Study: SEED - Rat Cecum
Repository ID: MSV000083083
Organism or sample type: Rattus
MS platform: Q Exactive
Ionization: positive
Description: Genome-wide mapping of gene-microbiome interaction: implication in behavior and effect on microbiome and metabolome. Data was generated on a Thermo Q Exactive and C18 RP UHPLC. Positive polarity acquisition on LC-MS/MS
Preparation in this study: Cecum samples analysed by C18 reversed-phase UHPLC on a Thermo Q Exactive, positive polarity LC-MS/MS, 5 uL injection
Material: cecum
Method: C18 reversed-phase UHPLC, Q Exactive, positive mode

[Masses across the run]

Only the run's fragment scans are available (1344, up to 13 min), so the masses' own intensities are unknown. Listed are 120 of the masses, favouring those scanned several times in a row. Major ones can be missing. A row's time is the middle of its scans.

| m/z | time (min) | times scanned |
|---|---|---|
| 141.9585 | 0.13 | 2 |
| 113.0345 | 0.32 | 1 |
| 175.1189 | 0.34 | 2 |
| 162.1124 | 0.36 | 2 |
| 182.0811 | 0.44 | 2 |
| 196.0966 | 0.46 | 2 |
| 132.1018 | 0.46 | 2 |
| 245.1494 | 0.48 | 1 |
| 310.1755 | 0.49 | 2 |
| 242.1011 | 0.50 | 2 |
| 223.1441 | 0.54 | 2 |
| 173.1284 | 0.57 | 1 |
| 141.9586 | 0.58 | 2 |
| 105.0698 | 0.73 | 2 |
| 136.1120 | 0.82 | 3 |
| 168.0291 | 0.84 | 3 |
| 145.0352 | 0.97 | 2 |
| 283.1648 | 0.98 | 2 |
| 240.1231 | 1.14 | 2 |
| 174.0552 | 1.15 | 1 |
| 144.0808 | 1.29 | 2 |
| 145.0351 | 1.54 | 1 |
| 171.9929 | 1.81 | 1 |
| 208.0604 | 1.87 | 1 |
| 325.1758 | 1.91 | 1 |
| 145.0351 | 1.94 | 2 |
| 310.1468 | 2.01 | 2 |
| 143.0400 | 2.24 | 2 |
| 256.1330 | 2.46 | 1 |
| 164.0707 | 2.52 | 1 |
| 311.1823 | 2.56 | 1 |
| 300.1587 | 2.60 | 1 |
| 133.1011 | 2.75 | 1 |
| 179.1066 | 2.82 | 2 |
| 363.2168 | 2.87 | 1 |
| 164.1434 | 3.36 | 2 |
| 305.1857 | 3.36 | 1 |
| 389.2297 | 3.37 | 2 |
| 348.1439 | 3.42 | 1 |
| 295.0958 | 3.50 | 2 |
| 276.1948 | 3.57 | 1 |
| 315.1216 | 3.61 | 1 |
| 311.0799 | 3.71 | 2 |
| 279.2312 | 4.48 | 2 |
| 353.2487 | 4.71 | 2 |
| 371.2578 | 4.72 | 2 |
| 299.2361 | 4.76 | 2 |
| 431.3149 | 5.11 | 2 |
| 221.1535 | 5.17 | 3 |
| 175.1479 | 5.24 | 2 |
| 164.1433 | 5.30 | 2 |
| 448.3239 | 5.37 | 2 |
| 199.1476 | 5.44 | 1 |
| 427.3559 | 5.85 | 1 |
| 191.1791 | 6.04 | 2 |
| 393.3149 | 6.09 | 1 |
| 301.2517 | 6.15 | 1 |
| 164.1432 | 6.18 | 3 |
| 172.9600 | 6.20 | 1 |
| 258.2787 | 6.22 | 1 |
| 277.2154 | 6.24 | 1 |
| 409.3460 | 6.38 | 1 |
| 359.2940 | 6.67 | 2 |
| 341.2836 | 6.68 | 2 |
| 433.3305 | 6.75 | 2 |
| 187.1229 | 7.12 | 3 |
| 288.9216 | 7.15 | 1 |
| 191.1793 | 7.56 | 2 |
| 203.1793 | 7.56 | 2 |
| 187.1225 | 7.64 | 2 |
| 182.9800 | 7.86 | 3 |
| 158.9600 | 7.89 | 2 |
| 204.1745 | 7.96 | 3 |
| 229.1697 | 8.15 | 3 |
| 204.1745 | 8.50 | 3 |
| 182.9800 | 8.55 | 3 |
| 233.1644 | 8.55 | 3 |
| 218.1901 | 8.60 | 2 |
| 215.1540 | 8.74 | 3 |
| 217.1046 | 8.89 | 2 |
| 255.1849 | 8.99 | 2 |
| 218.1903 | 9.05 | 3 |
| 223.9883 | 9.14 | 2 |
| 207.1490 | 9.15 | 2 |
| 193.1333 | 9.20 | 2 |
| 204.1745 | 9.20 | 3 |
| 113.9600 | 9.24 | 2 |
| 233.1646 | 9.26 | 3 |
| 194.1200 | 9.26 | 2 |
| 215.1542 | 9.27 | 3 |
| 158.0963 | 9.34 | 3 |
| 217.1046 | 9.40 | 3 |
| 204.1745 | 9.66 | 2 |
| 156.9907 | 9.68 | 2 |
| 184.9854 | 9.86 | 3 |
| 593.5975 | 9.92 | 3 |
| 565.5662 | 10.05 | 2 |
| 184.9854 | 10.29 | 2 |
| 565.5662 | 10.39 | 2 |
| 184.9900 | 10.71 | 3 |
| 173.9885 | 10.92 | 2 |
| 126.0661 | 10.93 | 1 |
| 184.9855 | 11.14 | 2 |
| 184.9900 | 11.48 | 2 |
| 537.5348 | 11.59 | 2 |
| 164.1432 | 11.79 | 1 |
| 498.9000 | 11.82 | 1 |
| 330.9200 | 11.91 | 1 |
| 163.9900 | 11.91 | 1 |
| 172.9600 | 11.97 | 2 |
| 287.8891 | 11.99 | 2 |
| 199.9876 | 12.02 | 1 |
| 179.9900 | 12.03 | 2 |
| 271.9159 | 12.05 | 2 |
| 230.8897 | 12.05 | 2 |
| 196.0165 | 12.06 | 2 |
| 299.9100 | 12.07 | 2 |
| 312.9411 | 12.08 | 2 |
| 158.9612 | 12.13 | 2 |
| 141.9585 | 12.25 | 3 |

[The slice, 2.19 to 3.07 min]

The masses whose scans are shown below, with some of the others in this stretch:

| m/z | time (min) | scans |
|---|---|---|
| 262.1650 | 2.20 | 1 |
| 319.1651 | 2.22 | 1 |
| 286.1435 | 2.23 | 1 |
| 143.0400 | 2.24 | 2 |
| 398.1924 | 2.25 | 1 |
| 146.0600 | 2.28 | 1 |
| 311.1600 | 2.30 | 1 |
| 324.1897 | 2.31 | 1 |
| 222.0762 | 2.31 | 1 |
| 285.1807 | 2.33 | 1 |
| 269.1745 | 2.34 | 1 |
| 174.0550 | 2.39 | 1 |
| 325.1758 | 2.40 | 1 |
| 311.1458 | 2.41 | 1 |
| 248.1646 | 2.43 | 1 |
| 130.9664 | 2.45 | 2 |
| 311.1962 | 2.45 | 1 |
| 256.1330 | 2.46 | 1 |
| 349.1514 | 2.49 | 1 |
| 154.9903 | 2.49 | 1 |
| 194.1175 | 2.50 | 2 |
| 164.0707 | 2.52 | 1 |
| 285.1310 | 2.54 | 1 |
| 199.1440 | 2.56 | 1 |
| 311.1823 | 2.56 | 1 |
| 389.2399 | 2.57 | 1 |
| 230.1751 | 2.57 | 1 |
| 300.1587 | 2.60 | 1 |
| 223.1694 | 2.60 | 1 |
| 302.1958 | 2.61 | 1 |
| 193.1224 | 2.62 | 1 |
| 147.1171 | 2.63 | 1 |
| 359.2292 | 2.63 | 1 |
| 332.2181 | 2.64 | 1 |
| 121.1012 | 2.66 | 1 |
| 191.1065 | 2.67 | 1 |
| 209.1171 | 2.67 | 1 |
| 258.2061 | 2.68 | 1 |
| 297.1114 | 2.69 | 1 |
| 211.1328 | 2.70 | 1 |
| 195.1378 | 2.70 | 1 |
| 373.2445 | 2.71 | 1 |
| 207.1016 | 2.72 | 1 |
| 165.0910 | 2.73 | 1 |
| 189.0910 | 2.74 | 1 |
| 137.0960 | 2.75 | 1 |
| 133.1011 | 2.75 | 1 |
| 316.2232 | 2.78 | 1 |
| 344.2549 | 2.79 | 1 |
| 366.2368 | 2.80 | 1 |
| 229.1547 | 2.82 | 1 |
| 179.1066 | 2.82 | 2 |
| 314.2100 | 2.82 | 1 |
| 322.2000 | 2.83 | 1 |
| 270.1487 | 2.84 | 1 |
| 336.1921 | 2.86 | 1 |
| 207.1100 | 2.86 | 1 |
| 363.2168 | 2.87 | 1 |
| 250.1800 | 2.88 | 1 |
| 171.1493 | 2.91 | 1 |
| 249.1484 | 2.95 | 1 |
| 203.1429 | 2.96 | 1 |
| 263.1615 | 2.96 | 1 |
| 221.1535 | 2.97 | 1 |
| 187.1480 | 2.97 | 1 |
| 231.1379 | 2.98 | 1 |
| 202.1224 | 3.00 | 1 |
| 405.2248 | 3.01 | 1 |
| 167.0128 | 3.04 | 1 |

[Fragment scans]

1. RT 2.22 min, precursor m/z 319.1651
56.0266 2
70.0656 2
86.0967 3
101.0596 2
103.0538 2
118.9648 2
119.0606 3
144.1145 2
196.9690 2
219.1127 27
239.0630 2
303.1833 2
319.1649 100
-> C17H23N2O4+; most likely C17H22N2O4 as [M+H]+. No structure assigned. This scan alone may not settle the call.
Fragment ions:
- 319.1649: C17H23N2O4+ precursor
- 219.1127: C12H15N2O2+
- 119.0606: C7H7N2+
- 103.0538: C8H7+
- 101.0596: C5H9O2+
- 86.0967: C5H12N+
- 70.0656: C4H8N+

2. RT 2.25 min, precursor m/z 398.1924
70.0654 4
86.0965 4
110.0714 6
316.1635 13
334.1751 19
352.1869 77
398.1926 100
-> Neutral losses: CH2O2 to 352.1869. Low-mass fragments fit 110.0714 C5H8N3+, 86.0965 C5H12N+, 70.0654 C4H8N+. Candidate ion formulas, none certain: C19H32N3O2S2+, score 0.48; C18H28N3O7+, score 0.27.

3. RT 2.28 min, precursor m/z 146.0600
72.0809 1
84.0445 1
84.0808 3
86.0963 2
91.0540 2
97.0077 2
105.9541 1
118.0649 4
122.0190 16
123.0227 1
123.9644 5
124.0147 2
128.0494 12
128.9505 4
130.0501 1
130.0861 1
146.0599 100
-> The ion is C9H8NO+.

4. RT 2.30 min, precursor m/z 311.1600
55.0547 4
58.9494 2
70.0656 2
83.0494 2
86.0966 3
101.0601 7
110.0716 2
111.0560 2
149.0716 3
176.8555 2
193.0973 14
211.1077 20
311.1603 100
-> Ion formula probably C15H23N2O5+.
Ranked candidates for C15H22N2O5 [M+H]+:
- 5-[[3-(4-carboxybutoxy)-2-pyridinyl]amino]pentanoic acid, O=C(O)CCCCNc1ncccc1OCCCCC(=O)O 31%
- O=C(O)CCCCN(CCCCC(=O)O)c1ncccc1O (in silico) 3%
- something else 66%
Fragment ions:
- 311.1603: C15H23N2O5+ precursor
- 211.1077: C10H15N2O3+
- 193.0973: C10H13N2O2+
- 149.0716: C8H9N2O+
- 111.0560: C5H7N2O+
- 101.0601: C5H9O2+
- 86.0966: C5H12N+
- 83.0494: C5H7O+
- 70.0656: C4H8N+
- 55.0547: C4H7+

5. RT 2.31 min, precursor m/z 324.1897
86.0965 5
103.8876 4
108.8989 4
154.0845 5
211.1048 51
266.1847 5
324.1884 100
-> C14H27N3NaO4+; most likely C14H27N3O4 as [M+Na]+. No structure assigned.
Fragment ions:
- 324.1884: C14H27N3NaO4+ precursor
- 211.1048: C8H16N2NaO3+
- 154.0845: C6H13NNaO2+
- 86.0965: C5H12N+

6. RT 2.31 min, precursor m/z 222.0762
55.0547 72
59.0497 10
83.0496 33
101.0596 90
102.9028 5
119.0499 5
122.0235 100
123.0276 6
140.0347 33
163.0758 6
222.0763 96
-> Ion formula probably C11H12NO4+. This scan alone may not settle the call.
Fragment ions:
- 222.0763: C11H12NO4+ precursor
- 163.0758: C10H11O2+
- 140.0347: C6H6NO3+
- 122.0235: C6H4NO2+
- 119.0499: C8H7O+
- 101.0596: C5H9O2+
- 83.0496: C5H7O+
- 59.0497: C3H7O+
- 55.0547: C4H7+

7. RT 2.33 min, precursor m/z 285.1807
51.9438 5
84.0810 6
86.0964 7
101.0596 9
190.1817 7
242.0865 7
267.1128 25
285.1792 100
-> Ion formula probably C14H25N2O4+. This scan alone may not settle the call.

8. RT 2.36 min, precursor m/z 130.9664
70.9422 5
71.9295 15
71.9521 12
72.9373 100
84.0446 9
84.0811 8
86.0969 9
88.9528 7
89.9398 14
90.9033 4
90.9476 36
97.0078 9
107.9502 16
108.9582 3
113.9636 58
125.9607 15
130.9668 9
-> Reads as inorganic or metal-containing ion.

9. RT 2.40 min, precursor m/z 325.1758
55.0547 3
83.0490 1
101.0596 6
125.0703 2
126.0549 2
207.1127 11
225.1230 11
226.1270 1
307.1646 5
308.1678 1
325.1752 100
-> Ion formula probably C16H25N2O5+. This scan alone may not settle the call.
Fragment ions:
- 325.1752: C16H25N2O5+ precursor
- 307.1646: C16H23N2O4+
- 225.1230: C11H17N2O3+
- 207.1127: C11H15N2O2+
- 126.0549: C6H8NO2+
- 125.0703: C6H9N2O+
- 101.0596: C5H9O2+
- 83.0490: C5H7O+
- 55.0547: C4H7+

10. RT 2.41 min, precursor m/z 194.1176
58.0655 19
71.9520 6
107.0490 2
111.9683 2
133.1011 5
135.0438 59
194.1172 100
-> [M]+ of C11H16NO2; best candidate, uncertain: (4-carboxyphenyl)methyl-trimethylazanium, C[N+](C)(C)Cc1ccc(C(=O)O)cc1.
Ranked candidates for C11H16NO2 [M]+:
- (4-carboxyphenyl)methyl-trimethylazanium, C[N+](C)(C)Cc1ccc(C(=O)O)cc1 57%
- (3-carboxyphenyl)methyl-trimethylazanium, C[N+](C)(C)Cc1cccc(C(=O)O)c1 6%
- something else 37%
Fragment ions:
- 194.1172: C11H16NO2+ precursor
- 135.0438: C8H7O2+
- 133.1011: C10H13+
- 58.0655: C3H8N+

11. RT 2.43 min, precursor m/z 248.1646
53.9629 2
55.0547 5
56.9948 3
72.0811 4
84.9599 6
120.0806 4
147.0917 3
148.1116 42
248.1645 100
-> The ion is C15H22NO2+. This scan alone may not settle the call.
Fragment ions:
- 248.1645: C15H22NO2+ precursor
- 148.1116: C10H14N+
- 120.0806: C8H10N+
- 72.0811: C4H10N+
- 55.0547: C4H7+

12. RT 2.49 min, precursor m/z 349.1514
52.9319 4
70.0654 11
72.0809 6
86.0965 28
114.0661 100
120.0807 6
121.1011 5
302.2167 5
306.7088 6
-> Low-mass fragments fit 120.0807 C8H10N+, 114.0661 C4H8N3O+, 86.0965 C5H12N+, 72.0809 C4H10N+, 70.0654 C4H8N+. Often a marker: 86.0965 (leucine or isoleucine immonium); isomers are possible.

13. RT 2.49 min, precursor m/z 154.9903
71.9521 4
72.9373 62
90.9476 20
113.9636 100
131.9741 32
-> Reads as inorganic or metal-containing ion.

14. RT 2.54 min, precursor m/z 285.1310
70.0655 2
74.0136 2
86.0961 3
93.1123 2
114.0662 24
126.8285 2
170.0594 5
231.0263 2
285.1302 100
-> Low-mass fragments fit 114.0662 C4H8N3O+, 86.0961 C5H12N+, 70.0655 C4H8N+.

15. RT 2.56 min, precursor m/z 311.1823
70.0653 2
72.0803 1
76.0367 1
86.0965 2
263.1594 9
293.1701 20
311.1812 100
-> The ion is C15H28NaO5+. This scan alone may not settle the call.

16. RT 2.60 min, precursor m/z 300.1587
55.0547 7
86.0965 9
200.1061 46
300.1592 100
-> C18H22NO3+; most likely C18H21NO3 as [M+H]+. No structure assigned.
Fragment ions:
- 300.1592: C18H22NO3+ precursor
- 200.1061: C13H14NO+
- 86.0965: C5H12N+
- 55.0547: C4H7+

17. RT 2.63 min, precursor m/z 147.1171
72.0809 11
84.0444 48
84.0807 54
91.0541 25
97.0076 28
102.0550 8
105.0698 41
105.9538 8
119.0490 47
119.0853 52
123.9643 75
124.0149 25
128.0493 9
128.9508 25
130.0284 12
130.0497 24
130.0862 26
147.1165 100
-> Neutral losses: C2H4 to 119.0853, C3H6 to 105.0698, C4H8 to 91.0541. Low-mass fragments fit 119.0853 C9H11+, 105.0698 C8H9+, 91.0541 C7H7+. Often a marker: 91.0541 (benzyl or tropylium); isomers are possible.

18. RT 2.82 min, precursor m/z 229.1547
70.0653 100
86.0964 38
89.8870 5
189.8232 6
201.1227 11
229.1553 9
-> Ion formula probably C11H21N2O3+.
Fragment ions:
- 229.1553: C11H21N2O3+ precursor
- 201.1227: C9H17N2O3+
- 86.0964: C5H12N+
- 70.0653: C4H8N+

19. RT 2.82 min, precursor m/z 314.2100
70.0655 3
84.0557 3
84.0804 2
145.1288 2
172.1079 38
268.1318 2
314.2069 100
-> Low-mass fragments fit 84.0804 C5H10N+, 84.0557 C3H6N3+, 70.0655 C4H8N+.

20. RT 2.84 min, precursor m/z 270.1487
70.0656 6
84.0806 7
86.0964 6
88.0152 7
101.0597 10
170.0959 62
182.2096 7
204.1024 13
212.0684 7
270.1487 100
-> C17H20NO2+; most likely C17H19NO2 as [M+H]+. No structure assigned.
Fragment ions:
- 270.1487: C17H20NO2+ precursor
- 204.1024: C12H14NO2+
- 170.0959: C12H12N+
- 101.0597: C5H9O2+
- 86.0964: C5H12N+
- 84.0806: C5H10N+
- 70.0656: C4H8N+

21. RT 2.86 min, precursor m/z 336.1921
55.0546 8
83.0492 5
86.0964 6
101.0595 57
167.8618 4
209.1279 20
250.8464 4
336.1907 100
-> C17H26N3O4+; most likely C17H25N3O4 as [M+H]+. No structure assigned. This scan alone may not settle the call.
Ranked candidates for C17H25N3O4 [M+H]+:
- Ile-Gly-Phe, CCC(C)C(N)C(=O)NCC(=O)NC(Cc1ccccc1)C(=O)O 42%
- Leu-Gly-Phe, CC(C)CC(N)C(=O)NCC(=O)NC(Cc1ccccc1)C(=O)O 11%
- something else 47%
Fragment ions:
- 336.1907: C17H26N3O4+ precursor
- 209.1279: C11H17N2O2+
- 101.0595: C5H9O2+
- 86.0964: C5H12N+
- 83.0492: C5H7O+
- 55.0546: C4H7+

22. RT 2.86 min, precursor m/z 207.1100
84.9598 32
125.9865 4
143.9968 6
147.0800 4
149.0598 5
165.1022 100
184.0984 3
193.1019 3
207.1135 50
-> C11H15N2O2+; most likely C11H14N2O2 as [M+H]+. No structure assigned.
Fragment ions:
- 207.1135: C11H15N2O2+ precursor
- 165.1022: C9H13N2O+
- 149.0598: C9H9O2+

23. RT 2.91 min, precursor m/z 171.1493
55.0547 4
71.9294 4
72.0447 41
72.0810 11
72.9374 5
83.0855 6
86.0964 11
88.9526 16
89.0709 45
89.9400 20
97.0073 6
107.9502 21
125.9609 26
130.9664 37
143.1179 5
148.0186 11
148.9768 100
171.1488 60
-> Ion formula probably C9H19N2O+. Some main peaks are unassigned, so the spectrum may be mixed.

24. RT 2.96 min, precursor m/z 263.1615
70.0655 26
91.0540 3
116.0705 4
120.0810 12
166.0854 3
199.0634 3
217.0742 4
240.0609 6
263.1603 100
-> Low-mass fragments fit 116.0705 C5H10NO2+, 70.0655 C4H8N+. Often a marker: 70.0655 (proline immonium); isomers are possible.

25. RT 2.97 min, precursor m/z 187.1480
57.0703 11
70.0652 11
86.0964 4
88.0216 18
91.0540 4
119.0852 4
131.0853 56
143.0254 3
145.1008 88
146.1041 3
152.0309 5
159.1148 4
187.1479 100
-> Neutral losses: C3H6 to 145.1008, C4H8 to 131.0853. Low-mass fragments fit 145.1008 C11H13+, 131.0853 C10H11+, 91.0540 C7H7+, 57.0703 C4H9+.

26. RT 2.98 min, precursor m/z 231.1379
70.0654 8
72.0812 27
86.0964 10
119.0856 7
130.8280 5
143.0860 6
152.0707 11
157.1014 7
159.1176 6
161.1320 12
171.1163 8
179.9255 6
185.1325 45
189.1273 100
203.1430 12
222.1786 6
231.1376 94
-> Neutral losses: CO to 203.1430, C2H2O to 189.1273, CH2O2 to 185.1325. Low-mass fragments fit 171.1163 C13H15+, 161.1320 C12H17+, 157.1014 C12H13+, 119.0856 C9H11+, 86.0964 C5H12N+, 72.0812 C4H10N+, 70.0654 C4H8N+.

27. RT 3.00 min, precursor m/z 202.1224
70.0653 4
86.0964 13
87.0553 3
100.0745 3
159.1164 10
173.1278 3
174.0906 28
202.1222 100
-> C13H16NO+; most likely C13H15NO as [M+H]+. No structure assigned.
Fragment ions:
- 202.1222: C13H16NO+ precursor
- 174.0906: C11H12NO+
- 159.1164: C12H15+
- 86.0964: C5H12N+
- 70.0653: C4H8N+

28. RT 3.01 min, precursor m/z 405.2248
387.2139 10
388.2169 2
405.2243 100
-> C21H34NaO6+; most likely C21H34O6 as [M+Na]+. No structure assigned.
Ranked candidates for C21H34O6 [M+Na]+:
- Sarcostin, CC(O)C1(O)CCC2(O)C3(O)CC=C4CC(O)CCC4(C)C3CC(O)C12C 16%
- CC(O)C1(O)CCC2(O)C3CC=C4CC(O)CCC4(C)C3C(O)C2(O)C1C 3%
- something else 81%
Fragment ions:
- 405.2243: C21H34NaO6+ precursor
- 387.2139: C21H32NaO5+

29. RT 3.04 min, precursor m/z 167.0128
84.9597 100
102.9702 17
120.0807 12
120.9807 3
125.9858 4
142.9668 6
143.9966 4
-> Reads as calcium adduct ion (CaC5H7N2O2+).

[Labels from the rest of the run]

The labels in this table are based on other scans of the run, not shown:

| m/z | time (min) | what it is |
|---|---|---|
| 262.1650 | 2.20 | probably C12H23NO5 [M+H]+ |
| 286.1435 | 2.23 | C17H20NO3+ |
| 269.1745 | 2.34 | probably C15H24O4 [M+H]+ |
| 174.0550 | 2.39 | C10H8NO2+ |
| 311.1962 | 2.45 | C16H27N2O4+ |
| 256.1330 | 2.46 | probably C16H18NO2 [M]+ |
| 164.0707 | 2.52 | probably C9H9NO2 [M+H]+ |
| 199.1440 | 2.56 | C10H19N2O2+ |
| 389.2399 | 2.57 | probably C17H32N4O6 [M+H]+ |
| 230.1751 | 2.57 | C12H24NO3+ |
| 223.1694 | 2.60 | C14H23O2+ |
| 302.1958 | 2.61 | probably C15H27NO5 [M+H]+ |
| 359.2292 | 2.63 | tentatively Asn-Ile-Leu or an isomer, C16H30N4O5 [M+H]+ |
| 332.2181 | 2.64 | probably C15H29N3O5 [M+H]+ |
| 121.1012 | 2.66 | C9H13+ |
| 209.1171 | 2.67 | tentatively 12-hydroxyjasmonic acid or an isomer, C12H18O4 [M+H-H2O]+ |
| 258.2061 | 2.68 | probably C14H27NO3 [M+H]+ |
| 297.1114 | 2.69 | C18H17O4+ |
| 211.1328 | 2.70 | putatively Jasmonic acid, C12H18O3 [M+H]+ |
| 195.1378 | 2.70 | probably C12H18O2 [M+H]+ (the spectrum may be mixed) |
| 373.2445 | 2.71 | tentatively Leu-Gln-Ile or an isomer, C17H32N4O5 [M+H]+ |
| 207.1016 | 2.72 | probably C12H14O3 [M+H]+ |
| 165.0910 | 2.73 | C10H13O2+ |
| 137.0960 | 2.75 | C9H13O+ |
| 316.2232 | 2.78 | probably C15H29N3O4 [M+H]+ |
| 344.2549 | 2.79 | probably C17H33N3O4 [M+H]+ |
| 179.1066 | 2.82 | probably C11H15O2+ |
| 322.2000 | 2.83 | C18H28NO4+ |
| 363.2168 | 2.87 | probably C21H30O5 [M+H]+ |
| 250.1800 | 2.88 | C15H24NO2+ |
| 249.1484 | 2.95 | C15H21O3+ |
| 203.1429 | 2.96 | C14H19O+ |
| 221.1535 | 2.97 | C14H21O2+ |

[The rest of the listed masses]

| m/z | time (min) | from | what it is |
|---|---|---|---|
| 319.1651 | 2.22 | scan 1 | probably C17H22N2O4 [M+H]+ |
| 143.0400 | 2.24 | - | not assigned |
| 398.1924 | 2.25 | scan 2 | not assigned |
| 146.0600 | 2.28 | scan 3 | probably C9H8NO+ |
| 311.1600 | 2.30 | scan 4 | tentatively C15H23N2O5+ |
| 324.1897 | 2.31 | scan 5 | probably C14H27N3O4 [M+Na]+ |
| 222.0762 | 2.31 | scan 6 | tentatively C11H12NO4+ |
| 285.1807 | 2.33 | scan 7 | tentatively C14H25N2O4+ |
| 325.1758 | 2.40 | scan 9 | tentatively C16H25N2O5+ |
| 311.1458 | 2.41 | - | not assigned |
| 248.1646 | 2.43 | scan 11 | probably C15H22NO2+ |
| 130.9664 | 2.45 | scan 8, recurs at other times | probably an inorganic or metal-containing ion (perhaps background, or a peak's tail) |
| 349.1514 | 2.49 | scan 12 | not assigned |
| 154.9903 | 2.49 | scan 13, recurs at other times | probably an inorganic or metal-containing ion (perhaps background, or a peak's tail) |
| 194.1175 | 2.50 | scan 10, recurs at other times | tentatively (4-carboxyphenyl)methyl-trimethylazanium, C11H16NO2 [M]+, usually a lab contaminant (perhaps background, or a peak's tail) |
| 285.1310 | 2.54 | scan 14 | not assigned |
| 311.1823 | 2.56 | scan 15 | probably C15H28NaO5+ |
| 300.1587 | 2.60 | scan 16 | probably C18H21NO3 [M+H]+ |
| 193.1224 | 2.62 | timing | probably [M+H-H2O]+ of the molecule that gives 211.1328 (putatively Jasmonic acid) |
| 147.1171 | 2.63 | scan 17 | not assigned |
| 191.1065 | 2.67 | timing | probably [M+H-2H2O]+ of the molecule that gives 209.1171 (tentatively 12-hydroxyjasmonic acid or an isomer) |
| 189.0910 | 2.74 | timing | probably [M+H-H2O]+ of the molecule that gives 207.1016 (C12H14O3) |
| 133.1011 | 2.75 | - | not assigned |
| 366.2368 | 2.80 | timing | probably [M+Na]+ of the molecule that gives 344.2549 (C17H33N3O4) |
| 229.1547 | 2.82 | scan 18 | tentatively C11H21N2O3+ |
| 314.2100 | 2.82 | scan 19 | not assigned |
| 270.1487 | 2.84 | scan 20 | probably C17H19NO2 [M+H]+ |
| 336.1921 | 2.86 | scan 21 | probably C17H25N3O4 [M+H]+ |
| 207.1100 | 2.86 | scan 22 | probably C11H14N2O2 [M+H]+ |
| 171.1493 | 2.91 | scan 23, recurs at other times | tentatively C9H19N2O+ (the spectrum may be mixed) (perhaps background, or a peak's tail) |
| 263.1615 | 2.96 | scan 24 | not assigned |
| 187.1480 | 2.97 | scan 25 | not assigned |
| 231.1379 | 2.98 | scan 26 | not assigned |
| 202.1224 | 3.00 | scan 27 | probably C13H15NO [M+H]+ |
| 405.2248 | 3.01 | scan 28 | probably C21H34O6 [M+Na]+ |
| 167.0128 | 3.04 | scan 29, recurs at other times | probably a calcium adduct ion (perhaps background, or a peak's tail) |

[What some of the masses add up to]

- At 2.67 min, 2 masses probably come from one molecule, tentatively 12-hydroxyjasmonic acid or an isomer (C12H18O4): 209.1171 [M+H-H2O]+ and 191.1065 [M+H-2H2O]+.
- At 2.70 min, 2 masses probably come from one molecule, putatively Jasmonic acid (C12H18O3): 211.1328 [M+H]+ and 193.1224 [M+H-H2O]+.
- At 2.72 min, 2 masses probably come from one molecule, C12H14O3: 207.1016 [M+H]+ and 189.0910 [M+H-H2O]+.
- At 2.79 min, 2 masses probably come from one molecule, C17H33N3O4: 344.2549 [M+H]+ and 366.2368 [M+Na]+.